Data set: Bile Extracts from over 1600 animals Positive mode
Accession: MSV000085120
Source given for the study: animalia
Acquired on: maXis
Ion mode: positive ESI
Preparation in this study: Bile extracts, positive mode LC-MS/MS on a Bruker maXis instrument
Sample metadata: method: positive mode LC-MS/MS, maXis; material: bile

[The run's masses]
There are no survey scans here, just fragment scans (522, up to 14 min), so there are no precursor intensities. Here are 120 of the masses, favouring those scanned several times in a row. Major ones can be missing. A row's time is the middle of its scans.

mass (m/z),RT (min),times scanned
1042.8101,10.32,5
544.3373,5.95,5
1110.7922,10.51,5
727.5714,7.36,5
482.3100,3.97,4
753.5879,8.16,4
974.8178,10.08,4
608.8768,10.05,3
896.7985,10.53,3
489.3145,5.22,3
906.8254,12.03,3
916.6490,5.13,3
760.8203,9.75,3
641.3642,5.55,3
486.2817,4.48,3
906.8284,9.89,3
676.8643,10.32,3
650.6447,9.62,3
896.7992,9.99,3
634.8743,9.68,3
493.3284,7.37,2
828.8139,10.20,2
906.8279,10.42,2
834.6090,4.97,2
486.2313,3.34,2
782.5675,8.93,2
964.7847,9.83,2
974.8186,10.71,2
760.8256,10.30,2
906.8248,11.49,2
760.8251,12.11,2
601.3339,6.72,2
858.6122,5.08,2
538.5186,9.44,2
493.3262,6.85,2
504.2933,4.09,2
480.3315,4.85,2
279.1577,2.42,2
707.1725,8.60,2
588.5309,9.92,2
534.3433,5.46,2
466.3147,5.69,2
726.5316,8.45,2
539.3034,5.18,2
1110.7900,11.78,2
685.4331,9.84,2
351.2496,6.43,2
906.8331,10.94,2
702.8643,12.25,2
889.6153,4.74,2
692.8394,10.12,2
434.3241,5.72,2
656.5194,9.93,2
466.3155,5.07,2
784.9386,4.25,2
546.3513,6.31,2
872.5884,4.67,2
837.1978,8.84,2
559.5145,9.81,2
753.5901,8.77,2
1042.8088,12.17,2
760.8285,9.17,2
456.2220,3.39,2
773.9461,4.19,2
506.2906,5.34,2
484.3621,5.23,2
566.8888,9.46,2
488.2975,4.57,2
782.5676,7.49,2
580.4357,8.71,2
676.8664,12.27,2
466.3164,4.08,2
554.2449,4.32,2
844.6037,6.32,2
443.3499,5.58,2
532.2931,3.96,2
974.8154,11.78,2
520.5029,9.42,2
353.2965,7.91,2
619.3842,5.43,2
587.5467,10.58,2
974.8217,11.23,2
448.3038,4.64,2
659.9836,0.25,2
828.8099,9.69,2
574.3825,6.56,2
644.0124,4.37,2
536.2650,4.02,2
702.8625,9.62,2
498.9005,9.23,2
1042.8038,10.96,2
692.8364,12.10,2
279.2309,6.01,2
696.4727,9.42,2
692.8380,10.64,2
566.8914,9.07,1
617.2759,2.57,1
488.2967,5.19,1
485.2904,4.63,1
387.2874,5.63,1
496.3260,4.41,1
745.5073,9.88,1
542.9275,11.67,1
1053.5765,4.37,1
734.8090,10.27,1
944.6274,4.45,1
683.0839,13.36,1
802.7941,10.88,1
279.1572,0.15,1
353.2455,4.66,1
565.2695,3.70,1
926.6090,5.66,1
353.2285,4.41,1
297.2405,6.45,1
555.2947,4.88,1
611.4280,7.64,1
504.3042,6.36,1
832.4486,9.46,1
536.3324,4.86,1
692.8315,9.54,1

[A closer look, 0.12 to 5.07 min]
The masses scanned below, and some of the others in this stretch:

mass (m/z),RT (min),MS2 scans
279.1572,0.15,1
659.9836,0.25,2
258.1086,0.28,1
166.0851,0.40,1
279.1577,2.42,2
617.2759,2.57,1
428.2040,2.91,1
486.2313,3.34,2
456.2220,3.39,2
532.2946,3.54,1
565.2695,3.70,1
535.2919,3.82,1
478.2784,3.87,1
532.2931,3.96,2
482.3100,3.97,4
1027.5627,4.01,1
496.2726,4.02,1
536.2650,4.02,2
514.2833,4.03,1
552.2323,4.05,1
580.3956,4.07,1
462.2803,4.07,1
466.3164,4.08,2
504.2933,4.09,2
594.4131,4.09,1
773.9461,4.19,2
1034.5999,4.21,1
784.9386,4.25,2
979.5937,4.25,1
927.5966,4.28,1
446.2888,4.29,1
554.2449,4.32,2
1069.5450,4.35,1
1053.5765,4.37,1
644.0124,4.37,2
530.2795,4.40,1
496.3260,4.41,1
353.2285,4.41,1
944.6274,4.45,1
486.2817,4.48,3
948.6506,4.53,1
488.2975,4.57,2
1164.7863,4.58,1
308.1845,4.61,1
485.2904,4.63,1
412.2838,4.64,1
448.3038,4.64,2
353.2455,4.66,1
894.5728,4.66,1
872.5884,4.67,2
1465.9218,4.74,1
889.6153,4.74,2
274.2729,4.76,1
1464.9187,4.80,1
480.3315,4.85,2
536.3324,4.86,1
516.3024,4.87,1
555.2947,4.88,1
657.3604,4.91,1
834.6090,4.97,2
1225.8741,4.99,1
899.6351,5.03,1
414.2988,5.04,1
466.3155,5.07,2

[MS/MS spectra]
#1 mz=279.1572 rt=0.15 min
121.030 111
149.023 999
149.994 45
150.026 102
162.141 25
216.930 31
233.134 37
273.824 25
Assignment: C16H23O4+; most likely C16H22O4 as [M+H]+. No structure assigned. Class: Benzene and substituted derivatives.
Peak assignments:
149.023 C8H5O3+ (C8H18O lost)

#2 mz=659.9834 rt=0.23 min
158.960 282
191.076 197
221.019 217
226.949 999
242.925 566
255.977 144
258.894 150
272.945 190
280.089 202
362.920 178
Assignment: Reads as inorganic or metal-containing ion. A better scan would help confirm this.

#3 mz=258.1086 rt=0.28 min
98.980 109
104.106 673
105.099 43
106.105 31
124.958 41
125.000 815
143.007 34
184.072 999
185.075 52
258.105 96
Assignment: C8H20NO6P, [M+H]+: Glycero-3-phosphocholine or an isomer (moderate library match). C[N+](C)(C)CCOP(=O)([O-])OCC(O)CO. Compound class: Lipids and lipid-like molecules / Glycerophospholipids.
Peak assignments:
104.106 C5H14NO+ (C3H7O5P lost)
125.000 C2H6O4P+ (C6H15NO2 lost)
184.072 C5H15NO4P+ (C3H6O2 lost)

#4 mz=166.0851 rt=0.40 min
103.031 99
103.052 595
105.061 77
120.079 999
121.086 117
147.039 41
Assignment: C9H12NO2+; most likely C9H11NO2 as [M+H]+. No structure assigned. A better scan would help confirm this.
Candidates for C9H11NO2 [M+H]+, with the chance of each:
Phenylalanine, NC(Cc1ccccc1)C(=O)O, p=0.31
none of these, p=0.69
Peak assignments:
120.079 C8H10N+ (CH2O2 lost)

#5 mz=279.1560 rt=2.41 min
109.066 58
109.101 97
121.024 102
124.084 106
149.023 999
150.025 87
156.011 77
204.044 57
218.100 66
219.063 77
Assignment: C16H23O4+; most likely C16H22O4 as [M+H]+. No structure assigned. Class: Benzene and substituted derivatives. A better scan would help confirm this.
Peak assignments:
109.066 C7H9O+ (C9H14O3 lost)
109.101 C8H13+ (C8H10O4 lost)
149.023 C8H5O3+ (C8H18O lost)

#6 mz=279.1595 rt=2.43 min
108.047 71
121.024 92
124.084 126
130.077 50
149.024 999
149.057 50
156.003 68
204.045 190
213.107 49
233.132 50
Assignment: C16H23O4+; most likely C16H22O4 as [M+H]+. No structure assigned. Class: Benzene and substituted derivatives. A better scan would help confirm this.
Peak assignments:
149.024 C8H5O3+ (C8H18O lost)

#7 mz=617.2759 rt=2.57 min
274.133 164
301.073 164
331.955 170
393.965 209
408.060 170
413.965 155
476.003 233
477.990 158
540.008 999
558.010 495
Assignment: Ion formula C25H41N6O12+; adduct and structure open. A better scan would help confirm this. Some main peaks are unassigned, so the spectrum may be mixed.

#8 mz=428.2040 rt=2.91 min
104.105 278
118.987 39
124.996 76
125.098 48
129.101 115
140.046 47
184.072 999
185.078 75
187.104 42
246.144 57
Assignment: Tentatively the lipid LPC 9:1;O2 (C17H34NO9P, [M+H]+).
Peak assignments:
104.105 C5H14NO+
140.046 C3H11NO3P+
184.072 C5H15NO4P+

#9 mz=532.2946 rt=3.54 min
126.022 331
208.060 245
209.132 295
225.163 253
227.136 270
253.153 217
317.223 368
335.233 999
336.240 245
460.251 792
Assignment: C26H46NO8S+; most likely C26H45NO8S as [M+H]+. No structure assigned. Class: Steroids and steroid derivatives.
Candidates for C26H45NO8S [M+H]+, with the chance of each:
CC(CCC(=O)NCCS(=O)(=O)O)C1CCC2(O)C3C(O)CC4CC(O)CC(O)C4(C)C3CCC12C, p=0.04
CC(CCC(=O)NCCS(=O)(=O)O)C1CCC2C3C(O)C(O)C4CC(O)CCC4(C)C3CC(O)C12C (in silico), p=0.03
CC(CCC(=O)NCCS(=O)(=O)O)C1CCC2C3C(O)CC4CC(O)CC(O)C4(C)C3CC(O)C12C (in silico), p=0.03
none of these, p=0.90
Peak assignments:
126.022 C2H8NO3S+
208.060 C10H10NO4+
209.132 C16H17+
225.163 C17H21+
317.223 C24H29+
335.233 C24H31O+
460.251 C26H38NO4S+

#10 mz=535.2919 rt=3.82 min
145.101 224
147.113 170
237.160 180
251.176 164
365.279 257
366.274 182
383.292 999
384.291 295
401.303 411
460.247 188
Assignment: Ion formula C26H47O9S+; adduct and structure open. A better scan would help confirm this.

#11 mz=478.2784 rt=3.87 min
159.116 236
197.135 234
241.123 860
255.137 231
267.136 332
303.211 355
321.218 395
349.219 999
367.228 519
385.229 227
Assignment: Tentative composition C26H40NO7+.
Peak assignments:
159.116 C12H15+
241.123 C16H17O2+
255.137 C17H19O2+
303.211 C23H27+
321.218 C23H29O+
367.228 C24H31O3+

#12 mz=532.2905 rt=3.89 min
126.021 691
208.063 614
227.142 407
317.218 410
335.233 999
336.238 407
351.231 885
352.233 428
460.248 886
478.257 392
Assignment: C26H46NO8S+; most likely C26H45NO8S as [M+H]+. No structure assigned. Class: Steroids and steroid derivatives. A better scan would help confirm this.
Candidates for C26H45NO8S [M+H]+, with the chance of each:
CC(CCC(=O)NCCS(=O)(=O)O)C1CCC2(O)C3C(O)CC4CC(O)CC(O)C4(C)C3CCC12C, p=0.12
CCC12CCC(O)CC1C(O)C(O)C1C3CCC(C(C)CCC(=O)NCCS(=O)(=O)O)C3C(O)CC12, p=0.05
none of these, p=0.83
Peak assignments:
126.021 C2H8NO3S+
208.063 C7H14NO4S+
227.142 C16H19O+
335.233 C24H31O+
460.248 C26H38NO4S+
478.257 C26H40NO5S+ (3 H2O lost)

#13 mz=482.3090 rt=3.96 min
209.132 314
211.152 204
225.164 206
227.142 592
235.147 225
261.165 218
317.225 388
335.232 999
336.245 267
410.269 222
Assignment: C26H44NO7+; most likely C26H43NO7 as [M+H]+. No structure assigned. Class: Steroids and steroid derivatives.
Candidates for C26H43NO7 [M+H]+, with the chance of each:
CC(CCC(=O)NCC(=O)O)C1CCC2C3C(O)CC4C(O)C(O)CCC4(C)C3CC(O)C12C, p=0.06
CC(CCC(=O)NCC(=O)O)C1CCC2C3C(O)C(O)C4CC(O)CCC4(C)C3CC(O)C12C (in silico), p=0.05
CC(CCC(=O)NCC(=O)O)C1CCC2C3C(O)CC4CC(O)CC(O)C4(C)C3CC(O)C12C (in silico), p=0.03
none of these, p=0.86
Peak assignments:
209.132 C16H17+
225.164 C17H21+
227.142 C16H19O+
235.147 C18H19+
261.165 C20H21+
317.225 C24H29+
410.269 C26H36NO3+

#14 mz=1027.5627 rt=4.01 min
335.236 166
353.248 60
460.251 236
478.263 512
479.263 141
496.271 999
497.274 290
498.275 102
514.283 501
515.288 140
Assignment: Ion formula C52H87N2O14S2+; adduct and structure open. Class: Steroids and steroid derivatives.

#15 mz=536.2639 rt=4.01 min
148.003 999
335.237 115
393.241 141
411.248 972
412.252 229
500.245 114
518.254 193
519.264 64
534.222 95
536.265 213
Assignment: [M+Na]+ of C26H43NO7S; a weak lead is CC(CCC(=O)NCCS(=O)(=O)O)C1CCC2C3C(O)CC4CC(O)CCC4(C)C3CC(=O)C12C or something close to it. Class: Steroids and steroid derivatives.
Peak assignments:
518.254 C26H41NNaO6S+ (H2O lost)
536.265 precursor

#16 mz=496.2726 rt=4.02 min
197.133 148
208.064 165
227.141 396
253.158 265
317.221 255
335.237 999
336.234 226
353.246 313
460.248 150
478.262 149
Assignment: Elutes with scan 15, and together they fit one molecule, C26H43NO7S, as [M+Na]+ there and [M+H-H2O]+ here. The ion is then C26H42NO6S+.
Peak assignments:
208.064 C7H14NO4S+
227.141 C16H19O+
253.158 C18H21O+
460.248 C26H38NO4S+ (2 H2O lost)
478.262 C26H40NO5S+ (H2O lost)

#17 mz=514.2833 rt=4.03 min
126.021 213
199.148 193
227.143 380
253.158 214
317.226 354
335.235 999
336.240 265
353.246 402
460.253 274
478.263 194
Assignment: Elutes with scan 15, and together they fit one molecule, C26H43NO7S, as [M+Na]+ there and [M+H]+ here. So this ion is probably C26H44NO7S+.
Peak assignments:
126.021 C2H8NO3S+
199.148 C15H19+
227.143 C16H19O+
253.158 C18H21O+
335.235 C24H31O+
460.253 C26H38NO4S+ (3 H2O lost)
478.263 C26H40NO5S+ (2 H2O lost)

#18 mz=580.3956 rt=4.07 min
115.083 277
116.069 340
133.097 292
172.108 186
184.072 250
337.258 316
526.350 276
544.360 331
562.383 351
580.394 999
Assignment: Neutral losses: H2O to 562.383. Fragments with one fitting formula: 116.069 C5H10NO2+.

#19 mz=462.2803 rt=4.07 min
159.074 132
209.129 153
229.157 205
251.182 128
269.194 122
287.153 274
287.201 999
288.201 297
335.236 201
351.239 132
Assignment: Tentative composition C26H40NO6+. Class: Steroids and steroid derivatives. A better scan would help confirm this.
Peak assignments:
229.157 C16H21O+
251.182 C12H27O5+
287.201 C19H27O2+ (C7H13NO4 lost)
335.236 C24H31O+

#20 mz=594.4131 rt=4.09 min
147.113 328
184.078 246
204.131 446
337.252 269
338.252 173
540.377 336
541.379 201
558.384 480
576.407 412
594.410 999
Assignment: [M+H]+ of C32H55N3O7; a weak lead is CC(CCC(=O)NCC(=O)NC(CCCCN)C(=O)O)C1CCC2C3C(O)CC4CC(O)CCC4(C)C3CC(O)C12C or something close to it.

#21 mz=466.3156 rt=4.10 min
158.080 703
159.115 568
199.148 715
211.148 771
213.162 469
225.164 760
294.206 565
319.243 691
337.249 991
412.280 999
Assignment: [M+H]+ of C26H43NO6. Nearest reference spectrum glycocholic acid, CC(CCC(=O)NCC(=O)O)C1CCC2C3C(O)CC4CC(O)CCC4(C)C3CC(O)C12C; the fit is partial, so an isomer is as likely. Class: Steroids and steroid derivatives.
Peak assignments:
158.080 C7H12NO3+
159.115 C12H15+
199.148 C15H19+
211.148 C16H19+
213.162 C16H21+
225.164 C17H21+
319.243 C24H31+
337.249 C24H33O+

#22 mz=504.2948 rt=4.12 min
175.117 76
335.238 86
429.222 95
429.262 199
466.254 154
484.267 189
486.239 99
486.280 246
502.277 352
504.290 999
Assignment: Tentative composition C26H43NNaO7+. A better scan would help confirm this.
Peak assignments:
335.238 C24H31O+
429.222 C23H34NaO6+ (C3H9NO lost)
486.280 C26H41NNaO6+ (H2O lost)
504.290 precursor

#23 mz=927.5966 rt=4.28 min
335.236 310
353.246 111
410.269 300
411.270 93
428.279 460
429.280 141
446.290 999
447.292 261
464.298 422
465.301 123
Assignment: Tentative composition C52H83N2O12+. Class: Steroids and steroid derivatives.
Peak assignments:
335.236 C24H31O+
410.269 C26H36NO3+
446.290 C26H40NO5+

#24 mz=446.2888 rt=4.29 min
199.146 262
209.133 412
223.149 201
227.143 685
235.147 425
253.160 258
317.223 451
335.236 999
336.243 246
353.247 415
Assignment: Ion formula C26H40NO5+; adduct and structure open. Class: Steroids and steroid derivatives.
Peak assignments:
199.146 C15H19+
209.133 C16H17+
223.149 C17H19+
227.143 C16H19O+
235.147 C18H19+
253.160 C18H21O+ (C8H19NO4 lost)
317.223 C24H29+
335.236 C24H31O+
353.247 C24H33O2+ (C2H7NO3 lost)

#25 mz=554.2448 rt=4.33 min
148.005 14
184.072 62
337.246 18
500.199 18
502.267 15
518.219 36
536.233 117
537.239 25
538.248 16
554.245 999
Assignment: Neutral losses: H2O to 536.233. Ranked ion formulas (unconfirmed): C27H35F3N3O6+, score 0.11.

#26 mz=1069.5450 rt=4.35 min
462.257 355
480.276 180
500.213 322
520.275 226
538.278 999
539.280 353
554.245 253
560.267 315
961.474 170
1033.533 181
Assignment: Ion formula C52H90KN2O14S2+; adduct and structure open. Another ion of the same compound would help confirm this. Some main peaks are unassigned, so the spectrum may be mixed.

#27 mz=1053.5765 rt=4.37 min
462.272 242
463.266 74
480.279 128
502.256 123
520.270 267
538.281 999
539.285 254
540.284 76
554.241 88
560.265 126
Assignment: Ion formula C52H90N2NaO14S2+; adduct and structure open. Some main peaks are unassigned, so the spectrum may be mixed.

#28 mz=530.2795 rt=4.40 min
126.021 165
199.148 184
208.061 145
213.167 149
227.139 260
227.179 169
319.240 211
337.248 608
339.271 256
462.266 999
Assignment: Tentative composition C26H44NO8S+. Class: Steroids and steroid derivatives.
Candidates for C26H43NO8S [M+H]+, with the chance of each:
CC(CCC(=O)NCC(=O)O)C1CCC2C3C(O)CC4CC(OS(=O)(=O)O)CCC4(C)C3CCC12C, p=0.15
none of these, p=0.85
Peak assignments:
126.021 C2H8NO3S+
199.148 C15H19+
213.167 C13H25S+
227.179 C17H23+
319.240 C24H31+
337.248 C24H33O+

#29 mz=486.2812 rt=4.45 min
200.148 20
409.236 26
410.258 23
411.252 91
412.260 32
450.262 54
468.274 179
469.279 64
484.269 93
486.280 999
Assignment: Neutral losses: H2O to 468.274, 2 H2O to 450.262, C2H5NO2 to 411.252.

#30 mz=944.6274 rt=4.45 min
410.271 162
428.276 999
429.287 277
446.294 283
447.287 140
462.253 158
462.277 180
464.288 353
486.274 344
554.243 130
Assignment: Tentative composition C52H86N3O12+. Another ion of the same compound would help confirm this.

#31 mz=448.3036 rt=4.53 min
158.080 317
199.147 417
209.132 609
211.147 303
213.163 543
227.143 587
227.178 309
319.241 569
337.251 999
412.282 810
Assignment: Ion formula C26H42NO5+; adduct and structure open. Class: Steroids and steroid derivatives.
Peak assignments:
158.080 C7H12NO3+
199.147 C15H19+
209.132 C16H17+
211.147 C16H19+
213.163 C16H21+
227.143 C16H19O+
227.178 C17H23+
319.241 C24H31+
337.251 C24H33O+
412.282 C26H38NO3+ (2 H2O lost)

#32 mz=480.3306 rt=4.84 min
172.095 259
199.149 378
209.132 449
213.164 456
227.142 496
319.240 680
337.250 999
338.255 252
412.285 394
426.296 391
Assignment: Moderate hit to Ala-CA, CC(NC(=O)CCC(C)C1CCC2C3C(O)CC4CC(O)CCC4(C)C3CC(O)C12C)C(=O)O; C27H45NO6 as [M+H]+. The formula is firmer than the structure.
Peak assignments:
172.095 C8H14NO3+
199.149 C15H19+
209.132 C16H17+
213.164 C16H21+
227.142 C16H19O+
319.240 C24H31+
337.250 C24H33O+

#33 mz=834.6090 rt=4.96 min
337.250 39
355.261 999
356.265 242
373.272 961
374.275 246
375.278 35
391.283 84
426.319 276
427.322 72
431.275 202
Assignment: Ion formula C48H84NO10+; adduct and structure open. Class: Steroids and steroid derivatives.
Peak assignments:
355.261 C24H35O2+
373.272 C24H37O3+
391.283 C24H39O4+

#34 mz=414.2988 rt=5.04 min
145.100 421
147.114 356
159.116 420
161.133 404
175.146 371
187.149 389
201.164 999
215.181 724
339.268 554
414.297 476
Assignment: Ion formula C26H40NO3+; adduct and structure open. Class: Steroids and steroid derivatives.
Peak assignments:
145.100 C11H13+
159.116 C12H15+
161.133 C12H17+
175.146 C13H19+
187.149 C14H19+
201.164 C15H21+
215.181 C16H23+ (C10H17NO3 lost)
339.268 C24H35O+ (C2H5NO2 lost)
414.297 precursor

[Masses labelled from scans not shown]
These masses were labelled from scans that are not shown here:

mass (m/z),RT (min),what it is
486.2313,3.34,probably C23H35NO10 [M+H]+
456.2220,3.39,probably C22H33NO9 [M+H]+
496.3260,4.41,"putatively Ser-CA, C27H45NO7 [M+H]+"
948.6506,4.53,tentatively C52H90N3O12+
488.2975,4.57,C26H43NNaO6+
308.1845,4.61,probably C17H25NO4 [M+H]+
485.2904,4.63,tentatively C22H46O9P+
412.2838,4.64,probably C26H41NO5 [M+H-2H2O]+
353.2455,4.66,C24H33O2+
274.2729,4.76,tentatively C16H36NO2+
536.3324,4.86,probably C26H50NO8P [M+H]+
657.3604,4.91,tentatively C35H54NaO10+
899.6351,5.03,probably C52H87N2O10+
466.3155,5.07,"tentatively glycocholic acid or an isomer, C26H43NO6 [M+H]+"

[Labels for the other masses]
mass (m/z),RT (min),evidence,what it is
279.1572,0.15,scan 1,probably C16H22O4 [M+H]+
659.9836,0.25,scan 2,probably an inorganic or metal-containing ion
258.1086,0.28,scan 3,"tentatively Glycero-3-phosphocholine or an isomer, C8H20NO6P [M+H]+"
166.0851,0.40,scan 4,probably C9H11NO2 [M+H]+
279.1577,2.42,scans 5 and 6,probably C16H22O4 [M+H]+
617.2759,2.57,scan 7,probably C25H41N6O12+ (the spectrum may be mixed)
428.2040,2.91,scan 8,"tentatively LPC 9:1;O2, C17H34NO9P [M+H]+"
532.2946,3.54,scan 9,probably C26H45NO8S [M+H]+
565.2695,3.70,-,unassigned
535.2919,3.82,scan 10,probably C26H47O9S+
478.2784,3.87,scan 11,tentatively C26H40NO7+
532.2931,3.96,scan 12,probably C26H45NO8S [M+H]+
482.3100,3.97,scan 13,probably C26H43NO7 [M+H]+
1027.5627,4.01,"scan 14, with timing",probably [2M+H]+ of the molecule that gives 536.2650 (C26H43NO7S)
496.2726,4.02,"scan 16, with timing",probably [M+H-H2O]+ of the molecule that gives 536.2650 (C26H43NO7S)
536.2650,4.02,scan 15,"tentatively CC(CCC(=O)NCCS(=O)(=O)O)C1CCC2C3C(O)CC4CC(O)CCC4(C)C3CC(=O)C12C or an isomer, C26H43NO7S [M+Na]+"
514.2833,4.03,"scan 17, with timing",probably [M+H]+ of the molecule that gives 536.2650 (C26H43NO7S)
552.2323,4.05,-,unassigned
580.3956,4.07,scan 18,unassigned
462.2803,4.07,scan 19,tentatively C26H40NO6+
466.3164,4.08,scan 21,"tentatively glycocholic acid or an isomer, C26H43NO6 [M+H]+"
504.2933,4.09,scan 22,tentatively C26H43NNaO7+
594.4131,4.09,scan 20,"tentatively CC(CCC(=O)NCC(=O)NC(CCCCN)C(=O)O)C1CCC2C3C(O)CC4CC(O)CCC4(C)C3CC(O)C12C or an isomer, C32H55N3O7 [M+H]+"
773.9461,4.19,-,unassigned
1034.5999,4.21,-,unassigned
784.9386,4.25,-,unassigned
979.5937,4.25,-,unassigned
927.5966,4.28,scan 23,tentatively C52H83N2O12+
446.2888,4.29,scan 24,C26H40NO5+
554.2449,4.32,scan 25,unassigned
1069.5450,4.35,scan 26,probably C52H90KN2O14S2+ (the spectrum may be mixed)
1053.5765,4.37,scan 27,probably C52H90N2NaO14S2+ (the spectrum may be mixed)
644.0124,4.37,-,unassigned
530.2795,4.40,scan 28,tentatively C26H44NO8S+
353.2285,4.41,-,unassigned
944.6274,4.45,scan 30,tentatively C52H86N3O12+
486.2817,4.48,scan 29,unassigned
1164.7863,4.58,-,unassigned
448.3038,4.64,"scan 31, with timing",probably [M+H]+ of the molecule that gives 412.2838 (C26H41NO5)
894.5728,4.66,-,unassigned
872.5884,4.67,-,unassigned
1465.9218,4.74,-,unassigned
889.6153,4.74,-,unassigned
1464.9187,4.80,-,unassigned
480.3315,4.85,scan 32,"tentatively Ala-CA or an isomer, C27H45NO6 [M+H]+"
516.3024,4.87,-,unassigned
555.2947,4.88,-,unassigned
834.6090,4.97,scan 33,C48H84NO10+
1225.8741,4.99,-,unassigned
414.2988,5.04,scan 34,C26H40NO3+

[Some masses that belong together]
- At 4.02 min, 4 masses probably come from one molecule, tentatively CC(CCC(=O)NCCS(=O)(=O)O)C1CCC2C3C(O)CC4CC(O)CCC4(C)C3CC(=O)C12C or an isomer (C26H43NO7S): 536.2650 [M+Na]+, 514.2833 [M+H]+, 496.2726 [M+H-H2O]+ and 1027.5627 [2M+H]+.
- At 4.64 min, 2 masses probably come from one molecule, C26H41NO5: 412.2838 [M+H-2H2O]+ and 448.3038 [M+H]+.